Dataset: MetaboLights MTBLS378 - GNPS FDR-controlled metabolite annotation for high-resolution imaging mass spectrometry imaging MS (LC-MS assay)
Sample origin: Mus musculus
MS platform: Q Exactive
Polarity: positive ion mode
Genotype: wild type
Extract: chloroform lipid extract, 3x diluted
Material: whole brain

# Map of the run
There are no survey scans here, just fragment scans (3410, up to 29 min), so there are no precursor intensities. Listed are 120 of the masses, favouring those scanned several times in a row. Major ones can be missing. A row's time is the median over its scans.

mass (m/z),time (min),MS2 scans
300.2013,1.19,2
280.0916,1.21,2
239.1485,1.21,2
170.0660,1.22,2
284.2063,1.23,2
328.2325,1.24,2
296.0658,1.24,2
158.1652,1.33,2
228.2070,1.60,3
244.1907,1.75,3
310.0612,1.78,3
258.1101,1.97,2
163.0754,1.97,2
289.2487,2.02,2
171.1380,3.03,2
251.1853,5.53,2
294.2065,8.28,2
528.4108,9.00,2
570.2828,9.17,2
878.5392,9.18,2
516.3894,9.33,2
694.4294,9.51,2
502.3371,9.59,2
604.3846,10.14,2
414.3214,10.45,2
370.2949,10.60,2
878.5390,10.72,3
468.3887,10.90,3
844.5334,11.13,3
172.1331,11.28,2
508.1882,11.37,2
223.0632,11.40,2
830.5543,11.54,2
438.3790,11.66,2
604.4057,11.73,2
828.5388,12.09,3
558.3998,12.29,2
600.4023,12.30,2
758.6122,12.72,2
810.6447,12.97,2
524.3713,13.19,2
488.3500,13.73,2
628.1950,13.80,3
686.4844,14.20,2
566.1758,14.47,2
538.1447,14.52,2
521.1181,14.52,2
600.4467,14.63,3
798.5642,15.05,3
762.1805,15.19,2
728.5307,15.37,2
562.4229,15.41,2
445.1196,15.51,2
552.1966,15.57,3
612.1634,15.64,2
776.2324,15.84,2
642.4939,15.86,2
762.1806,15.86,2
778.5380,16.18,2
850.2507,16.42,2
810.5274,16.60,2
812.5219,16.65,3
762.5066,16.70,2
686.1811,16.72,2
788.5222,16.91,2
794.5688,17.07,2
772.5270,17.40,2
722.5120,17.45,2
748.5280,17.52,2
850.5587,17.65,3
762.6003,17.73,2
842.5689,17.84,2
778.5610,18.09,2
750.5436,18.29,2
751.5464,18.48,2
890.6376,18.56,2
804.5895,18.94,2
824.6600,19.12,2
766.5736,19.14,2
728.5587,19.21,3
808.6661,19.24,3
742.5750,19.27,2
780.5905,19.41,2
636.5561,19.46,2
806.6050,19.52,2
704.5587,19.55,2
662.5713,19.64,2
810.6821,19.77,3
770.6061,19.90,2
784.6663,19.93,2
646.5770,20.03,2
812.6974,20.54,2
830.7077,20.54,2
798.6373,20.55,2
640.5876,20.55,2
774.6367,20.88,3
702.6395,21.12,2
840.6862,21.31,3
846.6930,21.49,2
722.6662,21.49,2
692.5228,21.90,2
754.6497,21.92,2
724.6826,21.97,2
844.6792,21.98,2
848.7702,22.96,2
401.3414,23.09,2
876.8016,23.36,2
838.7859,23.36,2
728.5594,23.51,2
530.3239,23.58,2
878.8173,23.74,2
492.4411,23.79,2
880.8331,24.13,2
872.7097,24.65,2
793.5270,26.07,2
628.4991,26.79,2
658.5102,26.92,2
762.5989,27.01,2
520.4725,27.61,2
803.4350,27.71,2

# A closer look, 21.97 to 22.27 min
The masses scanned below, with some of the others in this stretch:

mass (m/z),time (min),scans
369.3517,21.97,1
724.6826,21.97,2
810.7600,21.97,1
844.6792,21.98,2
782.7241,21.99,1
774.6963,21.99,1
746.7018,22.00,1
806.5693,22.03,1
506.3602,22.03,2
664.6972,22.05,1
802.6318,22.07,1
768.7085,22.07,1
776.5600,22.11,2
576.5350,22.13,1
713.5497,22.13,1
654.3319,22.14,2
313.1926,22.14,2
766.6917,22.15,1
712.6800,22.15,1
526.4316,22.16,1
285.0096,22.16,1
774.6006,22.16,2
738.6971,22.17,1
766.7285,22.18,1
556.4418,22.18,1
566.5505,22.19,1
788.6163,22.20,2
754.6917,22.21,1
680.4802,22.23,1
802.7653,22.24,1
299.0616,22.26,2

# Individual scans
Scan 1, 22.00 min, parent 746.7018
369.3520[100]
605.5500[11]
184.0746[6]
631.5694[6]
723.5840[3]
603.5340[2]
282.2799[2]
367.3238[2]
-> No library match. Ranked ion formulas (unconfirmed): C48H92NO4+ 0.58. Assuming C48H92NO4+: fragment formulas: 631.5694 C41H75O4+, 605.5500 C39H73O4+, 369.3520 C27H45+.

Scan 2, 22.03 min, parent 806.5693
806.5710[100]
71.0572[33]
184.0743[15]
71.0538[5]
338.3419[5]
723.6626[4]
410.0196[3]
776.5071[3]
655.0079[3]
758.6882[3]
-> Tentative composition C46H81NO8P+.

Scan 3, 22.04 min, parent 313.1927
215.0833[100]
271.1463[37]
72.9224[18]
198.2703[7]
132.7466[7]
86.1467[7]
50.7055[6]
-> Tentative composition C19H25N2O2+.
Peaks:
- 215.0833 = C12H11N2O2+ loss of C7H14
- 271.1463 = C16H19N2O2+ loss of C3H6

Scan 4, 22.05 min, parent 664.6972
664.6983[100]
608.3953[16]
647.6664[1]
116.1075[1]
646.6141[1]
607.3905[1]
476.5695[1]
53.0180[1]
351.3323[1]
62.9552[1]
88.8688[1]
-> Tentative composition C44H90NO2+. This scan alone may not settle the call.

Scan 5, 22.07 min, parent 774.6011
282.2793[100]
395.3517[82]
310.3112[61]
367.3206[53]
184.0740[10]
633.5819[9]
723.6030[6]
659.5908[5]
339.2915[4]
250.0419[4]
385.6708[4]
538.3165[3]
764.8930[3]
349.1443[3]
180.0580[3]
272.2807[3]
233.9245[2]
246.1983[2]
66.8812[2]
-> Ion formula C43H85NO8P+; adduct and structure open. Class: Glycerophospholipids.
Peaks:
- 184.0740 = C5H15NO4P+
- 282.2793 = C18H36NO+
- 310.3112 = C20H40NO+
- 339.2915 = C21H39O3+
- 367.3206 = C23H43O3+
- 395.3517 = C25H47O3+
- 633.5819 = C41H77O4+

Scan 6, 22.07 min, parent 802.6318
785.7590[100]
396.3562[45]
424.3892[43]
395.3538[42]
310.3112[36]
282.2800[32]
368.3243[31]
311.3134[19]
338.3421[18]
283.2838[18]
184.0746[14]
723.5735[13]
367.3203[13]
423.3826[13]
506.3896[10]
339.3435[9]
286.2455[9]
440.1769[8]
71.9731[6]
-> Tentative composition C45H89NO8P+.
Structure candidates for C45H88NO8P [M+H]+, most likely first:
- 9% CCCCCCCCC=CCCCCCCCCCCCC(=O)OCC(O)COP(=O)(O)OCCNC(=O)CCCCCCCCCCCCCCCCC
- 5% CCCCCCCCC=CCCCCCCCCCC(=O)OCC(O)COP(=O)(O)OCCNC(=O)CCCCCCCCCCCCCCCCCCC
- 4% CCCCCCCCCCCCCCC=COCC(COP(=O)(O)OCCNC(=O)CCCCCCCCCCCCCCC)OC(=O)CCCCCCC
- 3% CCCCCCCCCCCCCCCCC=COCC(COP(=O)(O)OCCNC(=O)CCCCCCCCCCCCCCC)OC(=O)CCCCC
- 3% CCCCCCCCCCCCC=COCC(COP(=O)(O)OCCNC(=O)CCCCCCCCCCCCCCCCC)OC(=O)CCCCCCC
- 76% something else
Peaks:
- 282.2800 = C18H36NO+
- 310.3112 = C20H40NO+
- 338.3421 = C22H44NO+
- 367.3203 = C23H43O3+
- 395.3538 = C25H47O3+
- 423.3826 = C27H51O3+

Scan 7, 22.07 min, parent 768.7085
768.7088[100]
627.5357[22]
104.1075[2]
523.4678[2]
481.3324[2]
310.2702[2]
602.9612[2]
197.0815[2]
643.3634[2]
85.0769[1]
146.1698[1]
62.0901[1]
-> Tentative composition C47H94NO6+.

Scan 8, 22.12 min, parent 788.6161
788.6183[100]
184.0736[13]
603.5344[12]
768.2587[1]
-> C44H87NO8P+; most likely C44H86NO8P as [M+H]+. No structure assigned. Class: Glycerophospholipids.
Peaks:
- 184.0736 = C5H15NO4P+
- 603.5344 = C39H71O4+
- 788.6183 = C44H87NO8P+ precursor

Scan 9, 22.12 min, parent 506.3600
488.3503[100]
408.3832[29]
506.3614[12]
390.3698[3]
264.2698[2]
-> C26H53NO6P+; most likely C26H52NO6P as [M+H]+. No structure assigned.
Peaks:
- 408.3832 = C26H50NO2+ loss of H3PO4
- 488.3503 = C26H51NO5P+ loss of H2O
- 506.3614 = C26H53NO6P+ precursor

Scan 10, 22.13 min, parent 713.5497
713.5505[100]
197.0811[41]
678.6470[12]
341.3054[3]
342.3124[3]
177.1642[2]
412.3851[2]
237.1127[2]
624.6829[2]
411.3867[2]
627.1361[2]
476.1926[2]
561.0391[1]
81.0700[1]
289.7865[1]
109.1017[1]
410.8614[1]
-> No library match. Ranked ion formulas (unconfirmed): C41H78O7P+ 0.17.

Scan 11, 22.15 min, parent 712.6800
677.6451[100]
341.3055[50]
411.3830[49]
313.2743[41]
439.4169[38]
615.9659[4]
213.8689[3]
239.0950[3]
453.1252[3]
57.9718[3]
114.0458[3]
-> [M+NH4]+ of DG 41:0, C44H86O5 (rule-based lipid annotation). Sum composition; the individual chains are not resolved.
Peaks:
- 313.2743 = C19H37O3+
- 341.3055 = C21H41O3+
- 411.3830 = C26H51O3+
- 439.4169 = C28H55O3+
- 677.6451 = C44H85O4+ loss of H2O + NH3

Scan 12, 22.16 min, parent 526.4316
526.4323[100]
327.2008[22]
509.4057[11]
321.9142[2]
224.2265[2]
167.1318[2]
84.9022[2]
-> C27H60NO8+; most likely C27H56O8 as [M+NH4]+. No structure assigned. Class: Organooxygen compounds. This scan alone may not settle the call.
Peaks:
- 327.2008 = C14H31O8+
- 509.4057 = C27H57O8+ loss of NH3
- 526.4323 = C27H60NO8+ precursor

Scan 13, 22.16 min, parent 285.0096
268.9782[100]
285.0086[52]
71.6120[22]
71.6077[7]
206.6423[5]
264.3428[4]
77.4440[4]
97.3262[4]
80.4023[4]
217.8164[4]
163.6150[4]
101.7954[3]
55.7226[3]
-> Likely inorganic or metal-containing ion. This scan alone may not settle the call.

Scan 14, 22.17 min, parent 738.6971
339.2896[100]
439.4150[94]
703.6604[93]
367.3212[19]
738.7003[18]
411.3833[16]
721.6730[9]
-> diacylglycerol; DG 18:1_25:0; C46H88O5; [M+NH4]+.
Peaks:
- 339.2896 = C21H39O3+
- 367.3212 = C23H43O3+
- 411.3833 = C26H51O3+
- 439.4150 = C28H55O3+
- 703.6604 = C46H87O4+ loss of H2O + NH3
- 721.6730 = C46H89O5+ loss of NH3
- 738.7003 = C46H92NO5+ precursor

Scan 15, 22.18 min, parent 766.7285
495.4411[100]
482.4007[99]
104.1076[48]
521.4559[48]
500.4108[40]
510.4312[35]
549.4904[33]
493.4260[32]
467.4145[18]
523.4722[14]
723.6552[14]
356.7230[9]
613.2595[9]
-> Tentative composition C48H96NO5+.
Peaks:
- 467.4145 = C29H55O4+
- 495.4411 = C31H59O4+
- 523.4722 = C33H63O4+

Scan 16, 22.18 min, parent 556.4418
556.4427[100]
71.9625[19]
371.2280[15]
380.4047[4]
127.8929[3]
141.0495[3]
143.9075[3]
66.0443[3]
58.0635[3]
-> Ion formula C28H62NO9+; adduct and structure open. This scan alone may not settle the call.

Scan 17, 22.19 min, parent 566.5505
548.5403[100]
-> Ion formula C36H72NO3+; adduct and structure open.
Peaks:
- 548.5403 = C36H70NO2+ loss of H2O

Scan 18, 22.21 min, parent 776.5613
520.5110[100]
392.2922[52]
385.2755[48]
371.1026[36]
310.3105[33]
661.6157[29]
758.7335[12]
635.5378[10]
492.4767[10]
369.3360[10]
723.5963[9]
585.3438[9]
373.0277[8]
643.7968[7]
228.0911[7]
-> C45H79NO7P+; most likely C45H78NO7P as [M+H]+. No structure assigned. Class: Glycerophospholipids.
Peaks:
- 310.3105 = C20H40NO+
- 369.3360 = C23H45O3+
- 371.1026 = C20H20O5P+
- 492.4767 = C32H62NO2+
- 520.5110 = C34H66NO2+

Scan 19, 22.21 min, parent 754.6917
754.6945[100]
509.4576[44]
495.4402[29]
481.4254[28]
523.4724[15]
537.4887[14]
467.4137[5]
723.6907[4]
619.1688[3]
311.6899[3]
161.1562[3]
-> triacylglycerol; TG 43:0; C46H88O6; [M+NH4]+.
Peaks:
- 467.4137 = C29H55O4+
- 481.4254 = C30H57O4+
- 495.4402 = C31H59O4+
- 509.4576 = C32H61O4+
- 523.4724 = C33H63O4+
- 537.4887 = C34H65O4+
- 754.6945 = C46H92NO6+ precursor

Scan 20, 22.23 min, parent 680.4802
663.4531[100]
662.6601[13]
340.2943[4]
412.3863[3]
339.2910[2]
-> Tentative composition C42H67NO4P+. This ion alone may not settle the call.
Peaks:
- 663.4531 = C42H64O4P+ loss of NH3

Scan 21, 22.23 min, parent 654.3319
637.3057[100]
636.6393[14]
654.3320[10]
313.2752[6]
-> Tentatively CC(C)(C)c1ccc(OP2(=O)OCC3(CO2)COP(=O)(Oc2ccc(C(C)(C)C)cc2C(C)(C)C)OC3)c(C(C)(C)C)c1 (C33H50O8P2, [M+NH4]+). This scan alone may not settle the call.
Structure candidates for C33H50O8P2 [M+NH4]+, most likely first:
- 58% CC(C)(C)c1ccc(OP2(=O)OCC3(CO2)COP(=O)(Oc2ccc(C(C)(C)C)cc2C(C)(C)C)OC3)c(C(C)(C)C)c1
- 42% something else
Peaks:
- 313.2752 = C19H37O3+
- 637.3057 = C33H51O8P2+ loss of NH3
- 654.3320 = C33H54NO8P2+ precursor

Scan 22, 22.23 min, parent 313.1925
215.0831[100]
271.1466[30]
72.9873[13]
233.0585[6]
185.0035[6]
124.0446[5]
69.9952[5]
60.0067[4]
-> Tentative composition C17H30O3P+. This scan alone may not settle the call.
Peaks:
- 215.0831 = C10H16O3P+ loss of C7H14
- 271.1466 = C14H24O3P+ loss of C3H6

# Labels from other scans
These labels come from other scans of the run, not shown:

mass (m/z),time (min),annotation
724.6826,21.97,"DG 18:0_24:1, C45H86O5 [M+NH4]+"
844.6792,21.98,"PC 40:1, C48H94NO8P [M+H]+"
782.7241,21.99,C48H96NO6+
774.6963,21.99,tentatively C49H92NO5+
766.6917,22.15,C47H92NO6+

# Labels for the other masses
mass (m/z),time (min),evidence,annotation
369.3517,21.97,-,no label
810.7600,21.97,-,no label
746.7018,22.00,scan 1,no label
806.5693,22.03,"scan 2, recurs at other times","tentatively C46H81NO8P+ (perhaps background, or a peak's tail)"
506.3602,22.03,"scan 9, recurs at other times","probably C26H52NO6P [M+H]+ (perhaps background, or a peak's tail)"
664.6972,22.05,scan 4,tentatively C44H90NO2+
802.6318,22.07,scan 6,tentatively C45H89NO8P+
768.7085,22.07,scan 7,tentatively C47H94NO6+
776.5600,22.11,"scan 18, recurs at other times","probably C45H78NO7P [M+H]+ (perhaps background, or a peak's tail)"
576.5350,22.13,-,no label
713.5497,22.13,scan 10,no label
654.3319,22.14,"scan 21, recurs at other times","tentatively CC(C)(C)c1ccc(OP2(=O)OCC3(CO2)COP(=O)(Oc2ccc(C(C)(C)C)cc2C(C)(C)C)OC3)c(C(C)(C)C)c1, C33H50O8P2 [M+NH4]+, usually a lab contaminant (perhaps background, or a peak's tail)"
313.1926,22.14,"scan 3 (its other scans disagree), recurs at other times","tentatively C19H25N2O2+ (perhaps background, or a peak's tail)"
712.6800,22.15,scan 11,"DG 41:0, C44H86O5 [M+NH4]+"
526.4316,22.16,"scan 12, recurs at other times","probably C27H56O8 [M+NH4]+ (perhaps background, or a peak's tail)"
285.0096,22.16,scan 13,probably an inorganic or metal-containing ion
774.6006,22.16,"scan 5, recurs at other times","C43H85NO8P+ (perhaps background, or a peak's tail)"
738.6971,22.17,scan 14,"DG 18:1_25:0, C46H88O5 [M+NH4]+"
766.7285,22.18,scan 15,tentatively C48H96NO5+
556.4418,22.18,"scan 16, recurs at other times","probably C28H62NO9+ (perhaps background, or a peak's tail)"
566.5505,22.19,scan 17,C36H72NO3+
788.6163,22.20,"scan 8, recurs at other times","probably C44H86NO8P [M+H]+ (perhaps background, or a peak's tail)"
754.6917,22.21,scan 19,"TG 43:0, C46H88O6 [M+NH4]+"
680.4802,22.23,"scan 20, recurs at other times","tentatively C42H67NO4P+ (perhaps background, or a peak's tail)"
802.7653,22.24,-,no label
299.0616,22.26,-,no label